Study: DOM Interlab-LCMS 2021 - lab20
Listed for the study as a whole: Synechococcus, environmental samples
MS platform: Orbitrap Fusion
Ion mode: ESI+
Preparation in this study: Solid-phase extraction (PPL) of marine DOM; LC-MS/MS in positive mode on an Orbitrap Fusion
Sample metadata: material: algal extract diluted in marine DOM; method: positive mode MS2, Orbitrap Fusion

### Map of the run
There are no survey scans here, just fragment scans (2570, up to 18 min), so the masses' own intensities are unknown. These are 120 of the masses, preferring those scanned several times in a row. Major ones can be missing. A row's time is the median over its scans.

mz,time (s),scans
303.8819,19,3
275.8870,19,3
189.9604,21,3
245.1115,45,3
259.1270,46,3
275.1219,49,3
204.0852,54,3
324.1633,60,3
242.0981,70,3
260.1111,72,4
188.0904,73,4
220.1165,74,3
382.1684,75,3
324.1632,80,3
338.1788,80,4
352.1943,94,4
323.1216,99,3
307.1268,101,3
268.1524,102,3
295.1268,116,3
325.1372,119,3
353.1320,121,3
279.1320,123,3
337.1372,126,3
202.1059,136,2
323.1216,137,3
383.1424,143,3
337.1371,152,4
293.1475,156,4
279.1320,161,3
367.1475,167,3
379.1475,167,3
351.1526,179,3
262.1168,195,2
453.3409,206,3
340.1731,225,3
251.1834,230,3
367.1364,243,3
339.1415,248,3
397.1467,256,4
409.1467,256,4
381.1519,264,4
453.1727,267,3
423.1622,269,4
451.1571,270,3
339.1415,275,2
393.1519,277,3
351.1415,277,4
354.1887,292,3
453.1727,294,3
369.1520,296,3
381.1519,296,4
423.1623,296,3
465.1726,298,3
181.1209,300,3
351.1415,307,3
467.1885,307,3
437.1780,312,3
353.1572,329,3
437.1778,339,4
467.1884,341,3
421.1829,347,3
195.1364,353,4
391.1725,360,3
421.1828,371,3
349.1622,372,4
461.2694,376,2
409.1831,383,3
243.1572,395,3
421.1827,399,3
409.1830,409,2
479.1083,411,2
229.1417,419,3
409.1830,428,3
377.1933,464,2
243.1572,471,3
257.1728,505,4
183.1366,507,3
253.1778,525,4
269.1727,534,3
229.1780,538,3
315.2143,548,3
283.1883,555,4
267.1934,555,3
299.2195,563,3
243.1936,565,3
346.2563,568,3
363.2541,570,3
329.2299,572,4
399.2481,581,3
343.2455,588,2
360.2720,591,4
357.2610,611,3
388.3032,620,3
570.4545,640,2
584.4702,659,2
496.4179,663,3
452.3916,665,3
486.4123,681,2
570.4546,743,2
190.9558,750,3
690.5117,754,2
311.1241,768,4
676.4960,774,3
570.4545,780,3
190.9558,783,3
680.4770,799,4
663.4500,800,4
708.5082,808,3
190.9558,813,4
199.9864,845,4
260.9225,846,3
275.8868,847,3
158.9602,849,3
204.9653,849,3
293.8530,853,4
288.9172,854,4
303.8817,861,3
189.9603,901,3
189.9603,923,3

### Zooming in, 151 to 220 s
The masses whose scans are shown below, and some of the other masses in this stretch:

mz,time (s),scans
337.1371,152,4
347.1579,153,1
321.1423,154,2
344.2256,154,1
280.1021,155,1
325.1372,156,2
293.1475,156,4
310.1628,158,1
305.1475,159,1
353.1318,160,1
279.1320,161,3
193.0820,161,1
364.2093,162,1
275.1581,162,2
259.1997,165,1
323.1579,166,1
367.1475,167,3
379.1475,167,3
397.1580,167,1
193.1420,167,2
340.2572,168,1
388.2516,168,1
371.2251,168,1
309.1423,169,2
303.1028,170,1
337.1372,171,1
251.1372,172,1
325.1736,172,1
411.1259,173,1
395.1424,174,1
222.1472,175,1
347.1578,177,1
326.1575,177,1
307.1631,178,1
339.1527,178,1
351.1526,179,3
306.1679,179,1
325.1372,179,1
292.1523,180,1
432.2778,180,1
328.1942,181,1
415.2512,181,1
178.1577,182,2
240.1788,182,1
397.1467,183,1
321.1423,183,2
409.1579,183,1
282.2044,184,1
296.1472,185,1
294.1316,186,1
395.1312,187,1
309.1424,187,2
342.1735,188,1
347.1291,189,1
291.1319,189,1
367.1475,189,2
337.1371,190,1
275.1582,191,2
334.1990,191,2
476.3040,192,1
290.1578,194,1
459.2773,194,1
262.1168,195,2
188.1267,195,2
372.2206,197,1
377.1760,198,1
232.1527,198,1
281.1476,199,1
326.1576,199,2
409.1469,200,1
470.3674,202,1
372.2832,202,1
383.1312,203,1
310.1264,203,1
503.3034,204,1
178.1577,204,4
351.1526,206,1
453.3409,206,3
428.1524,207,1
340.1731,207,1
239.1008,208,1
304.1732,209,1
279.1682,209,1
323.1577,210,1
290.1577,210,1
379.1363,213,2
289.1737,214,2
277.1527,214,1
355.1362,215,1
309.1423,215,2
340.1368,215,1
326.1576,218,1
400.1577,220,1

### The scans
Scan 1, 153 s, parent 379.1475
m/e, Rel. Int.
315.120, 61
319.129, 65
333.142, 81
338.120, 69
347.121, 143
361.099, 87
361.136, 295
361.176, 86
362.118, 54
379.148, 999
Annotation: Best formula C18H22N2O7 as [M+H]+; not identified further.
Peak assignments:
- m/z 379.148 C18H23N2O7+ precursor
- m/z 361.136 C18H21N2O6+ (loss of H2O)
- m/z 347.121 C17H19N2O6+ (loss of CH4O)
- m/z 338.120 C16H20NO7+ (loss of C2H3N)
- m/z 333.142 C17H21N2O5+ (loss of CH2O2)

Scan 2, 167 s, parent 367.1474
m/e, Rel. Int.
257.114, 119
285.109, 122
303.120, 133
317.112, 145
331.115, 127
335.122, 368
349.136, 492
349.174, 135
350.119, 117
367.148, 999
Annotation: C17H23N2O7+; most likely C17H22N2O7 as [M+H]+. No structure assigned. A better scan would help confirm this.
Peak assignments:
- m/z 367.148 C17H23N2O7+ precursor
- m/z 349.136 C17H21N2O6+ (loss of H2O)
- m/z 335.122 C16H19N2O6+ (loss of CH4O)
- m/z 257.114 C16H17O3+

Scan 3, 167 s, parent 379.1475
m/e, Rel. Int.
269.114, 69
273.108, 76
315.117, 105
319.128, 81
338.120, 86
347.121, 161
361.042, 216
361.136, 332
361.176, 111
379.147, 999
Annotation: Tentative composition C18H23N2O7+. A better scan would help confirm this.

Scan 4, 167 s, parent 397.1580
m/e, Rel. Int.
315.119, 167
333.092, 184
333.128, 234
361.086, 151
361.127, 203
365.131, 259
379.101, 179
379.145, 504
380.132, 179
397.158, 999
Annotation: Likely calcium adduct ion: CaC12H32NO9Na+.

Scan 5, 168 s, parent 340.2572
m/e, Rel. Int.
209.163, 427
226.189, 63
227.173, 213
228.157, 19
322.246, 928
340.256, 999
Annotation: [M+H]+ of C18H33N3O3, probably O=C1CCCCCNC(=O)CCCCCNC(=O)CCCCCN1. Class: Lactams.
Candidates for C18H33N3O3 [M+H]+, with the chance of each:
- O=C1CCCCCNC(=O)CCCCCNC(=O)CCCCCN1, p=0.74
- something else, p=0.26
Peak assignments:
- m/z 340.256 C18H34N3O3+ precursor
- m/z 322.246 C18H32N3O2+ (loss of H2O)
- m/z 227.173 C12H23N2O2+
- m/z 226.189 C12H24N3O+
- m/z 209.163 C12H21N2O+

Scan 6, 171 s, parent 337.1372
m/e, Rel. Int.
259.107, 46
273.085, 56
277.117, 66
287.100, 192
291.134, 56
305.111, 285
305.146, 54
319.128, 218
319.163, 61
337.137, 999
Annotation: Ion formula C16H21N2O6+; adduct and structure open.
Peak assignments:
- m/z 337.137 C16H21N2O6+ precursor
- m/z 305.111 C15H17N2O5+ (loss of CH4O)
- m/z 287.100 C15H15N2O4+
- m/z 273.085 C14H13N2O4+

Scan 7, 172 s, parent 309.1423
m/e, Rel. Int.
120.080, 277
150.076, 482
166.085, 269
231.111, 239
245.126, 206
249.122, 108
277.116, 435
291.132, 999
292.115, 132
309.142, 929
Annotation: C15H21N2O5+; most likely C15H20N2O5 as [M+H]+. No structure assigned.
Peak assignments:
- m/z 309.142 C15H21N2O5+ precursor
- m/z 292.115 C15H18NO5+ (loss of NH3)
- m/z 291.132 C15H19N2O4+ (loss of H2O)
- m/z 277.116 C14H17N2O4+ (loss of CH4O)
- m/z 249.122 C13H17N2O3+ (loss of C2H4O2)
- m/z 245.126 C14H17N2O2+ (loss of CH2O2 + H2O)
- m/z 231.111 C13H15N2O2+ (loss of C2H6O3)
- m/z 166.085 C9H12NO2+
- m/z 120.080 C8H10N+

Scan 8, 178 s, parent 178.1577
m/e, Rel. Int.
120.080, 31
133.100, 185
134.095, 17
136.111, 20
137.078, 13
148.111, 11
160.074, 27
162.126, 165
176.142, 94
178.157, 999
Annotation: C12H20N+; most likely C12H19N as [M+H]+. No structure assigned. Class: Benzene and substituted derivatives.
Candidates for C12H19N [M+H]+, with the chance of each:
- 2,6-Diisopropylaniline, CC(C)c1cccc(C(C)C)c1N, p=0.31
- something else, p=0.69
Peak assignments:
- m/z 178.157 C12H20N+ precursor
- m/z 162.126 C11H16N+ (loss of CH4)
- m/z 148.111 C10H14N+ (loss of C2H6)
- m/z 136.111 C9H14N+ (loss of C3H6)
- m/z 134.095 C9H12N+ (loss of C3H8)
- m/z 133.100 C10H13+ (loss of C2H7N)
- m/z 120.080 C8H10N+ (loss of C4H10)

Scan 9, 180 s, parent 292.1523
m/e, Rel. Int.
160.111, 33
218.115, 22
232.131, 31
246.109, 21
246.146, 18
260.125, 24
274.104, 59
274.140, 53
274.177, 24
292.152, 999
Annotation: Tentative composition C16H22NO4+. This spectrum alone may not be enough to confirm it.

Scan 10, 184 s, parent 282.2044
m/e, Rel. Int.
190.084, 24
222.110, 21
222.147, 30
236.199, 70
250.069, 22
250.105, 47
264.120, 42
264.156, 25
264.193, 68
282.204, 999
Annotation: Ion formula C16H28NO3+; adduct and structure open.

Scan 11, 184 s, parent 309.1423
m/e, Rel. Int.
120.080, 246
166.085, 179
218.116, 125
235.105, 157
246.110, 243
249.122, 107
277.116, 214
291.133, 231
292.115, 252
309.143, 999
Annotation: Ion formula C15H21N2O5+; adduct and structure open.
Peak assignments:
- m/z 309.143 C15H21N2O5+ precursor
- m/z 292.115 C15H18NO5+ (loss of NH3)
- m/z 277.116 C14H17N2O4+ (loss of CH4O)
- m/z 249.122 C13H17N2O3+ (loss of C2H4O2)
- m/z 246.110 C14H16NO3+ (loss of CH5NO2)
- m/z 235.105 C12H15N2O3+ (loss of C3H6O2)
- m/z 218.116 C13H16NO2+ (loss of C2H5NO3)
- m/z 166.085 C9H12NO2+
- m/z 120.080 C8H10N+

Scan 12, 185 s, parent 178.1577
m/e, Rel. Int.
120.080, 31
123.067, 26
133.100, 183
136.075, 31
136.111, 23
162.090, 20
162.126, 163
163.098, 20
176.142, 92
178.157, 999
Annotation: C12H20N+; most likely C12H19N as [M+H]+. No structure assigned.
Candidates for C12H19N [M+H]+, with the chance of each:
- 2,6-Diisopropylaniline, CC(C)c1cccc(C(C)C)c1N, p=0.15
- something else, p=0.85
Peak assignments:
- m/z 178.157 C12H20N+ precursor
- m/z 162.126 C11H16N+ (loss of CH4)
- m/z 136.111 C9H14N+ (loss of C3H6)
- m/z 133.100 C10H13+ (loss of C2H7N)
- m/z 120.080 C8H10N+ (loss of C4H10)

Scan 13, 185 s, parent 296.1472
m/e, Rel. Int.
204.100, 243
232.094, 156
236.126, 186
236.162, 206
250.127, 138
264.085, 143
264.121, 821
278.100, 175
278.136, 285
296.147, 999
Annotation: Ion formula C15H22NO5+; adduct and structure open.
Peak assignments:
- m/z 296.147 C15H22NO5+ precursor
- m/z 278.136 C15H20NO4+ (loss of H2O)
- m/z 264.121 C14H18NO4+ (loss of CH4O)
- m/z 236.126 C13H18NO3+ (loss of C2H4O2)
- m/z 232.094 C13H14NO3+
- m/z 204.100 C12H14NO2+ (loss of C3H8O3)

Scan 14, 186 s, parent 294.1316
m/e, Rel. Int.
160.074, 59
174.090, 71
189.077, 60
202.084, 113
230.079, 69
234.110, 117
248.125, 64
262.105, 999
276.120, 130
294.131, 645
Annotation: C15H20NO5+; most likely C15H19NO5 as [M+H]+. No structure assigned.
Peak assignments:
- m/z 294.131 C15H20NO5+ precursor
- m/z 276.120 C15H18NO4+ (loss of H2O)
- m/z 262.105 C14H16NO4+ (loss of CH4O)
- m/z 248.125 C14H18NO3+ (loss of CH2O2)
- m/z 234.110 C13H16NO3+ (loss of C2H4O2)
- m/z 230.079 C13H12NO3+
- m/z 202.084 C12H12NO2+ (loss of C3H8O3)
- m/z 174.090 C11H12NO+
- m/z 160.074 C10H10NO+

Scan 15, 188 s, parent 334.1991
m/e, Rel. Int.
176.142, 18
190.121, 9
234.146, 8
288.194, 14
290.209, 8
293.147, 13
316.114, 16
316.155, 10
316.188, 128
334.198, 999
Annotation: C19H28NO4+; most likely C19H27NO4 as [M+H]+. No structure assigned.
Peak assignments:
- m/z 334.198 C19H28NO4+ precursor
- m/z 316.188 C19H26NO3+ (loss of H2O)
- m/z 290.209 C18H28NO2+ (loss of CO2)
- m/z 288.194 C18H26NO2+ (loss of CH2O2)
- m/z 234.146 C14H20NO2+
- m/z 190.121 C12H16NO+
- m/z 176.142 C12H18N+

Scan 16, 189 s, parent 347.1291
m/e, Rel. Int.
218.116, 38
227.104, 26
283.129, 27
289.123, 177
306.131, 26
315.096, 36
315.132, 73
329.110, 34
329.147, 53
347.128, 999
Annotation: Likely calcium adduct ion: CaC13H27N2O4S+.

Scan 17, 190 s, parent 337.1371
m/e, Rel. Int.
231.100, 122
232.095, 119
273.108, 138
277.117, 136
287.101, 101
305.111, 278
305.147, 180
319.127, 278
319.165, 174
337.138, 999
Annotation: Tentative composition C16H21N2O6+.
Peak assignments:
- m/z 337.138 C16H21N2O6+ precursor
- m/z 305.111 C15H17N2O5+ (loss of CH4O)
- m/z 232.095 C13H14NO3+
- m/z 231.100 C14H15O3+

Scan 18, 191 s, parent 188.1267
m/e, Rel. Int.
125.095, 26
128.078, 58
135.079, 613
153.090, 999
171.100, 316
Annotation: C9H18NO3+; most likely C9H14O3 as [M+NH4]+. No structure assigned. Class: Lactones.
Candidates for C9H14O3 [M+NH4]+, with the chance of each:
- 5-(4-oxopentyl)oxolan-2-one, CC(=O)CCCC1CCC(=O)O1, p=0.22
- 6-(3-oxobutyl)oxan-2-one, CC(=O)CCC1CCCC(=O)O1, p=0.04
- something else, p=0.74
Peak assignments:
- m/z 171.100 C9H15O3+ (loss of NH3)
- m/z 153.090 C9H13O2+ (loss of H2O + NH3)
- m/z 135.079 C9H11O+ (loss of 2 H2O + NH3)

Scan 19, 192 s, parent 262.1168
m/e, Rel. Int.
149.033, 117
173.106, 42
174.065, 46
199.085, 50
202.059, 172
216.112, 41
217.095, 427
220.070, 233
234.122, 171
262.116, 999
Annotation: [M+H]+, C13H15N3O3, CC(C)C1(C)N=C(c2ncccc2C(=O)O)NC1=O, Imazapyr [level 2].
Peak assignments:
- m/z 262.116 C13H16N3O3+ precursor
- m/z 234.122 C12H16N3O2+ (loss of CO)
- m/z 220.070 C10H10N3O3+ (loss of C3H6)
- m/z 217.095 C12H13N2O2+ (loss of CH3NO)
- m/z 216.112 C12H14N3O+ (loss of CH2O2)
- m/z 202.059 C10H8N3O2+ (loss of C3H8O)
- m/z 199.085 C12H11N2O+ (loss of CH5NO2)
- m/z 174.065 C9H8N3O+ (loss of C4H8O2)
- m/z 173.106 C11H13N2+ (loss of C2H3NO3)
- m/z 149.033 C7H5N2O2+

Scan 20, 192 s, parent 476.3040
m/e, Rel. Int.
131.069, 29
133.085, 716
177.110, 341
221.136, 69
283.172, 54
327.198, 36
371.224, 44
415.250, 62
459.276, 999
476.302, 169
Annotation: [M+NH4]+ of C20H42O11, probably decaethylene glycol, OCCOCCOCCOCCOCCOCCOCCOCCOCCOCCO. Class: Organooxygen compounds.
Candidates for C20H42O11 [M+NH4]+, with the chance of each:
- decaethylene glycol, OCCOCCOCCOCCOCCOCCOCCOCCOCCOCCO, p=0.85
- something else, p=0.15
Peak assignments:
- m/z 476.302 C20H46NO11+ precursor
- m/z 459.276 C20H43O11+ (loss of NH3)
- m/z 415.250 C18H39O10+ (*OCCOCCOCCOCCOCCOCCOCCOCCOCCO)
- m/z 371.224 C16H35O9+ (*OCCOCCOCCOCCOCCOCCOCCOCCO)
- m/z 283.172 C12H27O7+ (*OCCOCCOCCOCCOCCOCCO)
- m/z 221.136 C10H21O5+ (*CCOCCOCCOCCOCCO)
- m/z 177.110 C8H17O4+ (*CCOCCOCCOCCO)
- m/z 133.085 C6H13O3+ (*CCOCCOCCO)

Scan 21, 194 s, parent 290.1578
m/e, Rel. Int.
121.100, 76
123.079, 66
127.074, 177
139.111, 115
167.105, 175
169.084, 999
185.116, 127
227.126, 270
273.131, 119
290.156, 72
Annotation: Ion formula C13H24NO6+; adduct and structure open.
Peak assignments:
- m/z 290.156 C13H24NO6+ precursor
- m/z 273.131 C13H21O6+ (loss of NH3)
- m/z 227.126 C12H19O4+ (loss of CH5NO2)
- m/z 185.116 C10H17O3+
- m/z 169.084 C9H13O3+
- m/z 167.105 C10H15O2+
- m/z 139.111 C9H15O+
- m/z 127.074 C7H11O2+
- m/z 123.079 C8H11O+
- m/z 121.100 C9H13+

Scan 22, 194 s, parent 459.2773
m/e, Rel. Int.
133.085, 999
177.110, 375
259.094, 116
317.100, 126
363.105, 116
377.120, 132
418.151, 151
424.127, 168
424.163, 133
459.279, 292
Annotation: Elutes with scan 20, and the two masses fit one molecule, C20H42O11, as [M+NH4]+ there and [M+H]+ here. So this ion is probably C20H43O11+.

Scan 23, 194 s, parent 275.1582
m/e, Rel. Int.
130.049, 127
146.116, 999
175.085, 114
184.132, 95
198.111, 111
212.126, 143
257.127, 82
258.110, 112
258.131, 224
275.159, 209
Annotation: C12H23N2O5+; most likely C12H22N2O5 as [M+H]+. No structure assigned. Class: Carboxylic acids and derivatives.
Peak assignments:
- m/z 275.159 C12H23N2O5+ precursor
- m/z 258.131 C12H20NO5+ (loss of NH3)
- m/z 212.126 C11H18NO3+ (loss of CH5NO2)
- m/z 198.111 C10H16NO3+ (loss of C2H7NO2)
- m/z 184.132 C10H18NO2+ (loss of C2H5NO3)
- m/z 175.085 C10H11N2O+
- m/z 146.116 C7H16NO2+
- m/z 130.049 C5H8NO3+

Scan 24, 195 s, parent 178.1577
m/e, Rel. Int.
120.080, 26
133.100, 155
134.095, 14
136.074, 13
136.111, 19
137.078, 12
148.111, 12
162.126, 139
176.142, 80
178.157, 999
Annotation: C12H20N+; most likely C12H19N as [M+H]+. No structure assigned. Class: Benzene and substituted derivatives.
Candidates for C12H19N [M+H]+, with the chance of each:
- 2,6-Diisopropylaniline, CC(C)c1cccc(C(C)C)c1N, p=0.31
- something else, p=0.69
Peak assignments:
- m/z 178.157 C12H20N+ precursor
- m/z 162.126 C11H16N+ (loss of CH4)
- m/z 148.111 C10H14N+ (loss of C2H6)
- m/z 136.111 C9H14N+ (loss of C3H6)
- m/z 134.095 C9H12N+ (loss of C3H8)
- m/z 133.100 C10H13+ (loss of C2H7N)
- m/z 120.080 C8H10N+ (loss of C4H10)

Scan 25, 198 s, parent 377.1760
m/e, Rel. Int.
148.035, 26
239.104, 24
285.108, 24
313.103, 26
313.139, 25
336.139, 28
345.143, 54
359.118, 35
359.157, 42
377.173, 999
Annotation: Ion formula C15H30NaO9+; adduct and structure open. This ion alone may not settle the call.

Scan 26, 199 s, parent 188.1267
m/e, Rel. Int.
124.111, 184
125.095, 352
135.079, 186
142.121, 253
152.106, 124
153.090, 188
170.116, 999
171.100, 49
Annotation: Tentatively 9-amino-9-oxononanoic acid, NC(=O)CCCCCCCC(=O)O (C9H17NO3, [M+H]+). Class: Fatty Acyls.
Candidates for C9H17NO3 [M+H]+, with the chance of each:
- 9-amino-9-oxononanoic acid, NC(=O)CCCCCCCC(=O)O, p=0.50
- 8-amino-7-oxononanoic acid, CC(N)C(=O)CCCCCC(=O)O, p=0.07
- 8-amino-2-methyl-8-oxooctanoic acid, CC(CCCCCC(N)=O)C(=O)O, p=0.05
- something else, p=0.38
Peak assignments:
- m/z 171.100 C9H15O3+ (loss of NH3)
- m/z 170.116 C9H16NO2+ (loss of H2O)
- m/z 153.090 C9H13O2+ (loss of H2O + NH3)
- m/z 152.106 C9H14NO+ (loss of 2 H2O)
- m/z 142.121 C8H16NO+ (loss of CH2O2)
- m/z 135.079 C9H11O+ (loss of 2 H2O + NH3)
- m/z 125.095 C8H13O+ (loss of CH5NO2)
- m/z 124.111 C8H14N+ (loss of CH2O2 + H2O)

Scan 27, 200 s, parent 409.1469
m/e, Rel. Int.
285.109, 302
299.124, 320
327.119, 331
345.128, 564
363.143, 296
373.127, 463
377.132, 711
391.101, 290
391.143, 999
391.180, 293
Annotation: No formula scored well. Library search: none.

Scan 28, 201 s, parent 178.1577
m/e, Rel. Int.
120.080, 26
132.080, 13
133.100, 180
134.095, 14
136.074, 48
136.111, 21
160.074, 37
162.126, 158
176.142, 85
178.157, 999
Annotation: C12H20N+; most likely C12H19N as [M+H]+. No structure assigned. Class: Benzene and substituted derivatives.
Candidates for C12H19N [M+H]+, with the chance of each:
- 2,6-Diisopropylaniline, CC(C)c1cccc(C(C)C)c1N, p=0.30
- something else, p=0.70
Peak assignments:
- m/z 178.157 C12H20N+ precursor
- m/z 162.126 C11H16N+ (loss of CH4)
- m/z 136.111 C9H14N+ (loss of C3H6)
- m/z 134.095 C9H12N+ (loss of C3H8)
- m/z 133.100 C10H13+ (loss of C2H7N)
- m/z 120.080 C8H10N+ (loss of C4H10)

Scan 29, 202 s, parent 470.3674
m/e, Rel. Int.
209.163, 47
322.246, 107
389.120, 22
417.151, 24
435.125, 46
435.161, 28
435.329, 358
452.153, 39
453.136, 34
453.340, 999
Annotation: Tentatively O=C1CCCCCNC(=O)CCCCCNC(=O)CCCCCNC(=O)CCCCCN1 (C24H44N4O4, [M+NH4]+). A better scan would help confirm this.
Candidates for C24H44N4O4 [M+NH4]+, with the chance of each:
- O=C1CCCCCNC(=O)CCCCCNC(=O)CCCCCNC(=O)CCCCCN1, p=0.56
- something else, p=0.44
Peak assignments:
- m/z 453.340 C24H45N4O4+ (loss of NH3)
- m/z 435.329 C24H43N4O3+ (loss of H2O + NH3)
- m/z 322.246 C18H32N3O2+
- m/z 209.163 C12H21N2O+

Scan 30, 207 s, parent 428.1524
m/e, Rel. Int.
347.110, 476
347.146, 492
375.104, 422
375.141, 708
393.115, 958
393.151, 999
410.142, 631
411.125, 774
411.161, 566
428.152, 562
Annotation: Tentative composition C19H26NO10+. This spectrum alone may not be enough to confirm it.

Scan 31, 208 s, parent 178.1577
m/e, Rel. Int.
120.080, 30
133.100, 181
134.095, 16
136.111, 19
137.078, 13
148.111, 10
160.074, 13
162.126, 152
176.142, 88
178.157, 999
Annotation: C12H20N+; most likely C12H19N as [M+H]+. No structure assigned. Class: Benzene and substituted derivatives.
Candidates for C12H19N [M+H]+, with the chance of each:
- 2,6-Diisopropylaniline, CC(C)c1cccc(C(C)C)c1N, p=0.31
- something else, p=0.69
Peak assignments:
- m/z 178.157 C12H20N+ precursor
- m/z 162.126 C11H16N+ (loss of CH4)
- m/z 148.111 C10H14N+ (loss of C2H6)
- m/z 136.111 C9H14N+ (loss of C3H6)
- m/z 134.095 C9H12N+ (loss of C3H8)
- m/z 133.100 C10H13+ (loss of C2H7N)
- m/z 120.080 C8H10N+ (loss of C4H10)

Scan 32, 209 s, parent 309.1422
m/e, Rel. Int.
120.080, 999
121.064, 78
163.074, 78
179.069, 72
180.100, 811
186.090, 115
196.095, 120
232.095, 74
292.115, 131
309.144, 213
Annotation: C15H21N2O5+; most likely C15H20N2O5 as [M+H]+. No structure assigned. Class: Carboxylic acids and derivatives.
Candidates for C15H20N2O5 [M+H]+, with the chance of each:
- COC(=O)C(Cc1ccccc1)NC(=O)CCC(N)C(=O)O (in silico), p=0.23
- something else, p=0.77
Peak assignments:
- m/z 309.144 C15H21N2O5+ precursor
- m/z 292.115 C15H18NO5+ (loss of NH3)
- m/z 232.095 C13H14NO3+ (loss of C2H7NO2)
- m/z 196.095 C10H14NO3+
- m/z 186.090 C12H12NO+
- m/z 180.100 C10H14NO2+
- m/z 179.069 C10H11O3+
- m/z 163.074 C10H11O2+
- m/z 121.064 C8H9O+
- m/z 120.080 C8H10N+

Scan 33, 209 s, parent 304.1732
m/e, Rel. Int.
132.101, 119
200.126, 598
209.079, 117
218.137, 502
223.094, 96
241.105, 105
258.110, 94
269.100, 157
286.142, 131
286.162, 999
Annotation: C14H26NO6+; most likely C14H25NO6 as [M+H]+. No structure assigned.
Peak assignments:
- m/z 286.162 C14H24NO5+ (loss of H2O)
- m/z 241.105 C12H17O5+
- m/z 223.094 C12H15O4+
- m/z 218.137 C10H20NO4+ (loss of C4H6O2)
- m/z 209.079 C11H13O4+
- m/z 200.126 C10H18NO3+
- m/z 132.101 C6H14NO2+

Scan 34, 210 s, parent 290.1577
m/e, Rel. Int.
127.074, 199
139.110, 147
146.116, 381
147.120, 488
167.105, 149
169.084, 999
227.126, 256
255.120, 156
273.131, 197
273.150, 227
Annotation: Tentative composition C13H24NO6+.
Peak assignments:
- m/z 273.131 C13H21O6+ (loss of NH3)
- m/z 255.120 C13H19O5+ (loss of H2O + NH3)
- m/z 227.126 C12H19O4+ (loss of CH5NO2)
- m/z 169.084 C9H13O3+
- m/z 167.105 C10H15O2+
- m/z 139.110 C9H15O+
- m/z 127.074 C7H11O2+

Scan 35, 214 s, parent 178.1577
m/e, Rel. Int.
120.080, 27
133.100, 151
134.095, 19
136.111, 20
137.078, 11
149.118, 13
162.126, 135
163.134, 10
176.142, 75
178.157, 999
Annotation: C12H20N+; most likely C12H19N as [M+H]+. No structure assigned. Class: Benzene and substituted derivatives.
Candidates for C12H19N [M+H]+, with the chance of each:
- 2,6-Diisopropylaniline, CC(C)c1cccc(C(C)C)c1N, p=0.31
- something else, p=0.69
Peak assignments:
- m/z 178.157 C12H20N+ precursor
- m/z 162.126 C11H16N+ (loss of CH4)
- m/z 136.111 C9H14N+ (loss of C3H6)
- m/z 134.095 C9H12N+ (loss of C3H8)
- m/z 133.100 C10H13+ (loss of C2H7N)
- m/z 120.080 C8H10N+ (loss of C4H10)

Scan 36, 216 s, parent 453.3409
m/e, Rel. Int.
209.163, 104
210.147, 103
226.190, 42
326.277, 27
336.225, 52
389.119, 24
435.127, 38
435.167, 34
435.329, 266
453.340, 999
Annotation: This mass peaks at the same time as that of scan 29, and together they fit one molecule, C24H44N4O4, as [M+NH4]+ there and [M+H]+ here. That would make the ion C24H45N4O4+.
Peak assignments:
- m/z 453.340 C24H45N4O4+ precursor
- m/z 435.329 C24H43N4O3+ (loss of H2O)
- m/z 336.225 C18H30N3O3+
- m/z 326.277 C18H36N3O2+
- m/z 226.190 C12H24N3O+
- m/z 210.147 C12H20NO2+
- m/z 209.163 C12H21N2O+

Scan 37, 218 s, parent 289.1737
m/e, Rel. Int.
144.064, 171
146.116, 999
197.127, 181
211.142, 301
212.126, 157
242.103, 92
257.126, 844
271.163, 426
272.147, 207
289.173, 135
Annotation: C13H25N2O5+; most likely C13H24N2O5 as [M+H]+. No structure assigned. Class: Carboxylic acids and derivatives.
Candidates for C13H24N2O5 [M+H]+, with the chance of each:
- COC(=O)C(N)CCC(=O)NC(CC(C)C)C(=O)OC (in silico), p=0.12
- something else, p=0.88
Peak assignments:
- m/z 289.173 C13H25N2O5+ precursor
- m/z 272.147 C13H22NO5+ (loss of NH3)
- m/z 271.163 C13H23N2O4+ (loss of H2O)
- m/z 212.126 C11H18NO3+ (loss of C2H7NO2)
- m/z 211.142 C11H19N2O2+ (loss of C2H6O3)
- m/z 197.127 C10H17N2O2+ (loss of C3H8O3)
- m/z 146.116 C7H16NO2+
- m/z 144.064 C6H10NO3+

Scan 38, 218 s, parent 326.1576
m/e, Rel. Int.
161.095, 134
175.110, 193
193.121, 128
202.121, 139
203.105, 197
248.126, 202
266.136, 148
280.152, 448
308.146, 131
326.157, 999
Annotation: C16H24NO6+; most likely C16H23NO6 as [M+H]+. No structure assigned. Class: Carboxylic acids and derivatives.
Peak assignments:
- m/z 326.157 C16H24NO6+ precursor
- m/z 308.146 C16H22NO5+ (loss of H2O)
- m/z 280.152 C15H22NO4+ (loss of CH2O2)
- m/z 266.136 C14H20NO4+ (loss of C2H4O2)
- m/z 248.126 C14H18NO3+ (loss of C2H6O3)
- m/z 203.105 C13H15O2+
- m/z 202.121 C13H16NO+
- m/z 193.121 C12H17O2+
- m/z 175.110 C12H15O+
- m/z 161.095 C11H13O+

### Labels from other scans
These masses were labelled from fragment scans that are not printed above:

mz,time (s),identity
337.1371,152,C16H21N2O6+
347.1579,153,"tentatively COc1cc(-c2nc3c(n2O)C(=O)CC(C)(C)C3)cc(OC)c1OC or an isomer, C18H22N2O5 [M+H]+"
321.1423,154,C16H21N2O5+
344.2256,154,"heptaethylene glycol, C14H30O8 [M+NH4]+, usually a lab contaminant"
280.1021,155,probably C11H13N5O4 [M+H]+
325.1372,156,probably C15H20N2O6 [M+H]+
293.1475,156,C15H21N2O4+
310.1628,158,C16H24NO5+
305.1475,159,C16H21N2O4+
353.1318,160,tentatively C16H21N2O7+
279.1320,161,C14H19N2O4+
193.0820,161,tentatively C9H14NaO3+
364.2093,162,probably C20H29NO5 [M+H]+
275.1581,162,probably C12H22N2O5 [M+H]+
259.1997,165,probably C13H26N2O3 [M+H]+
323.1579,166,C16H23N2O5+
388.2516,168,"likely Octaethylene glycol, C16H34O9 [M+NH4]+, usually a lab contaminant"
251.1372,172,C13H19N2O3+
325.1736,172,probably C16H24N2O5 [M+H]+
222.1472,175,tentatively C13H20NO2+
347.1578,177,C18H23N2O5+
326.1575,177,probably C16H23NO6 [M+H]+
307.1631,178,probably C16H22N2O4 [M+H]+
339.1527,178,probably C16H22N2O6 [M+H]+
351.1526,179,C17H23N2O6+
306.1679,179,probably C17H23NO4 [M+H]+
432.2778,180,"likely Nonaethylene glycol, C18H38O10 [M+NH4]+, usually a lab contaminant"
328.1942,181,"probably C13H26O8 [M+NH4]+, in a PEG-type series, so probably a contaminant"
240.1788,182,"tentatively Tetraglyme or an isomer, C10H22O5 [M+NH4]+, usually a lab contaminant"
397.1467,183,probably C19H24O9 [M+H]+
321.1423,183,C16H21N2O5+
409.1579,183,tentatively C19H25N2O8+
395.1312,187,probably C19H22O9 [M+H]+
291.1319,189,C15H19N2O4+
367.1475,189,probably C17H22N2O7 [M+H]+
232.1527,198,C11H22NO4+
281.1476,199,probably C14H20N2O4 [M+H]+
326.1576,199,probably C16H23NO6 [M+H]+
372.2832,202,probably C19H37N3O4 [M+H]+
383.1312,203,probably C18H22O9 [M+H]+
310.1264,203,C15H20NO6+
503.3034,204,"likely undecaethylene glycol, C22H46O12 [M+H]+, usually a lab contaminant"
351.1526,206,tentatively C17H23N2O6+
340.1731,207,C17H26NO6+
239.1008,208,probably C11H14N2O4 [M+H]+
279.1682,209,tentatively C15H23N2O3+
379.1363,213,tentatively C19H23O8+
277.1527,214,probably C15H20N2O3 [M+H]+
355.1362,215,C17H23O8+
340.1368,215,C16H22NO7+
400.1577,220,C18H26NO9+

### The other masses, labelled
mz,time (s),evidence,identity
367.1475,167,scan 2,probably C17H22N2O7 [M+H]+
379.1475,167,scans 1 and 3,probably C18H22N2O7 [M+H]+
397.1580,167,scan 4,probably a calcium adduct ion
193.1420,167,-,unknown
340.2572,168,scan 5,"likely O=C1CCCCCNC(=O)CCCCCNC(=O)CCCCCN1, C18H33N3O3 [M+H]+, usually a lab contaminant"
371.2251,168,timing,"probably [M+H]+ of the molecule that gives 388.2516 (likely Octaethylene glycol), usually a lab contaminant"
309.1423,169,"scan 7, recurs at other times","probably C15H20N2O5 [M+H]+ (perhaps background, or a peak's tail)"
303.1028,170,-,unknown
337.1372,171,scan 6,C16H21N2O6+
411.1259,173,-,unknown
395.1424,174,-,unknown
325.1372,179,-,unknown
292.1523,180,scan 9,tentatively C16H22NO4+
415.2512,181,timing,"probably [M+H]+ of the molecule that gives 432.2778 (likely Nonaethylene glycol), usually a lab contaminant"
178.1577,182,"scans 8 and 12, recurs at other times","probably C12H19N [M+H]+ (perhaps background, or a peak's tail)"
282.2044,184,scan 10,probably C16H28NO3+
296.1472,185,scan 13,C15H22NO5+
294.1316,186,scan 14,probably C15H19NO5 [M+H]+
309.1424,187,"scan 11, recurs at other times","C15H21N2O5+ (perhaps background, or a peak's tail)"
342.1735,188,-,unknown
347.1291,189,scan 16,probably a calcium adduct ion
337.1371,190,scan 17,tentatively C16H21N2O6+
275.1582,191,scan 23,probably C12H22N2O5 [M+H]+
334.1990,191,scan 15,probably C19H27NO4 [M+H]+
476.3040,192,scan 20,"likely decaethylene glycol, C20H42O11 [M+NH4]+, usually a lab contaminant"
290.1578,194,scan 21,C13H24NO6+
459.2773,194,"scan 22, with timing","probably [M+H]+ of the molecule that gives 476.3040 (likely decaethylene glycol), usually a lab contaminant"
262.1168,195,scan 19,"putatively Imazapyr, C13H15N3O3 [M+H]+"
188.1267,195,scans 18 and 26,"tentatively 9-amino-9-oxononanoic acid, C9H17NO3 [M+H]+"
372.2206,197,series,"likely a PEG-type polymer or detergent, in a series 44.026 Da apart in neutral mass"
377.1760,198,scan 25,probably C15H30NaO9+
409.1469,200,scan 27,unknown
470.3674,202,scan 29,"tentatively O=C1CCCCCNC(=O)CCCCCNC(=O)CCCCCNC(=O)CCCCCN1, C24H44N4O4 [M+NH4]+, usually a lab contaminant"
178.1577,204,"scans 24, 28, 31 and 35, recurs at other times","probably C12H19N [M+H]+ (perhaps background, or a peak's tail)"
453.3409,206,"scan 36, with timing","probably [M+H]+ of the molecule that gives 470.3674 (tentatively O=C1CCCCCNC(=O)CCCCCNC(=O)CCCCCNC(=O)CCCCCN1), usually a lab contaminant"
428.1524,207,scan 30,tentatively C19H26NO10+
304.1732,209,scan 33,probably C14H25NO6 [M+H]+
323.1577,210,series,"likely a PEG-type polymer or detergent, in a series 44.026 Da apart in neutral mass"
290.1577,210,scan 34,tentatively C13H24NO6+
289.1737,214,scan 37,probably C13H24N2O5 [M+H]+
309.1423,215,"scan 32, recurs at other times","probably C15H20N2O5 [M+H]+ (perhaps background, or a peak's tail)"
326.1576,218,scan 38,probably C16H23NO6 [M+H]+

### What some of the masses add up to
- At 168 s, 2 masses probably come from one molecule, likely Octaethylene glycol (C16H34O9), usually a lab contaminant: 388.2516 [M+NH4]+ and 371.2251 [M+H]+.
- At 180 s, 2 masses probably come from one molecule, likely Nonaethylene glycol (C18H38O10), usually a lab contaminant: 432.2778 [M+NH4]+ and 415.2512 [M+H]+.
- At 192 s, 2 masses probably come from one molecule, likely decaethylene glycol (C20H42O11), usually a lab contaminant: 476.3040 [M+NH4]+ and 459.2773 [M+H]+.
- At 202 s, 2 masses probably come from one molecule, tentatively O=C1CCCCCNC(=O)CCCCCNC(=O)CCCCCNC(=O)CCCCCN1 (C24H44N4O4), usually a lab contaminant: 470.3674 [M+NH4]+ and 453.3409 [M+H]+.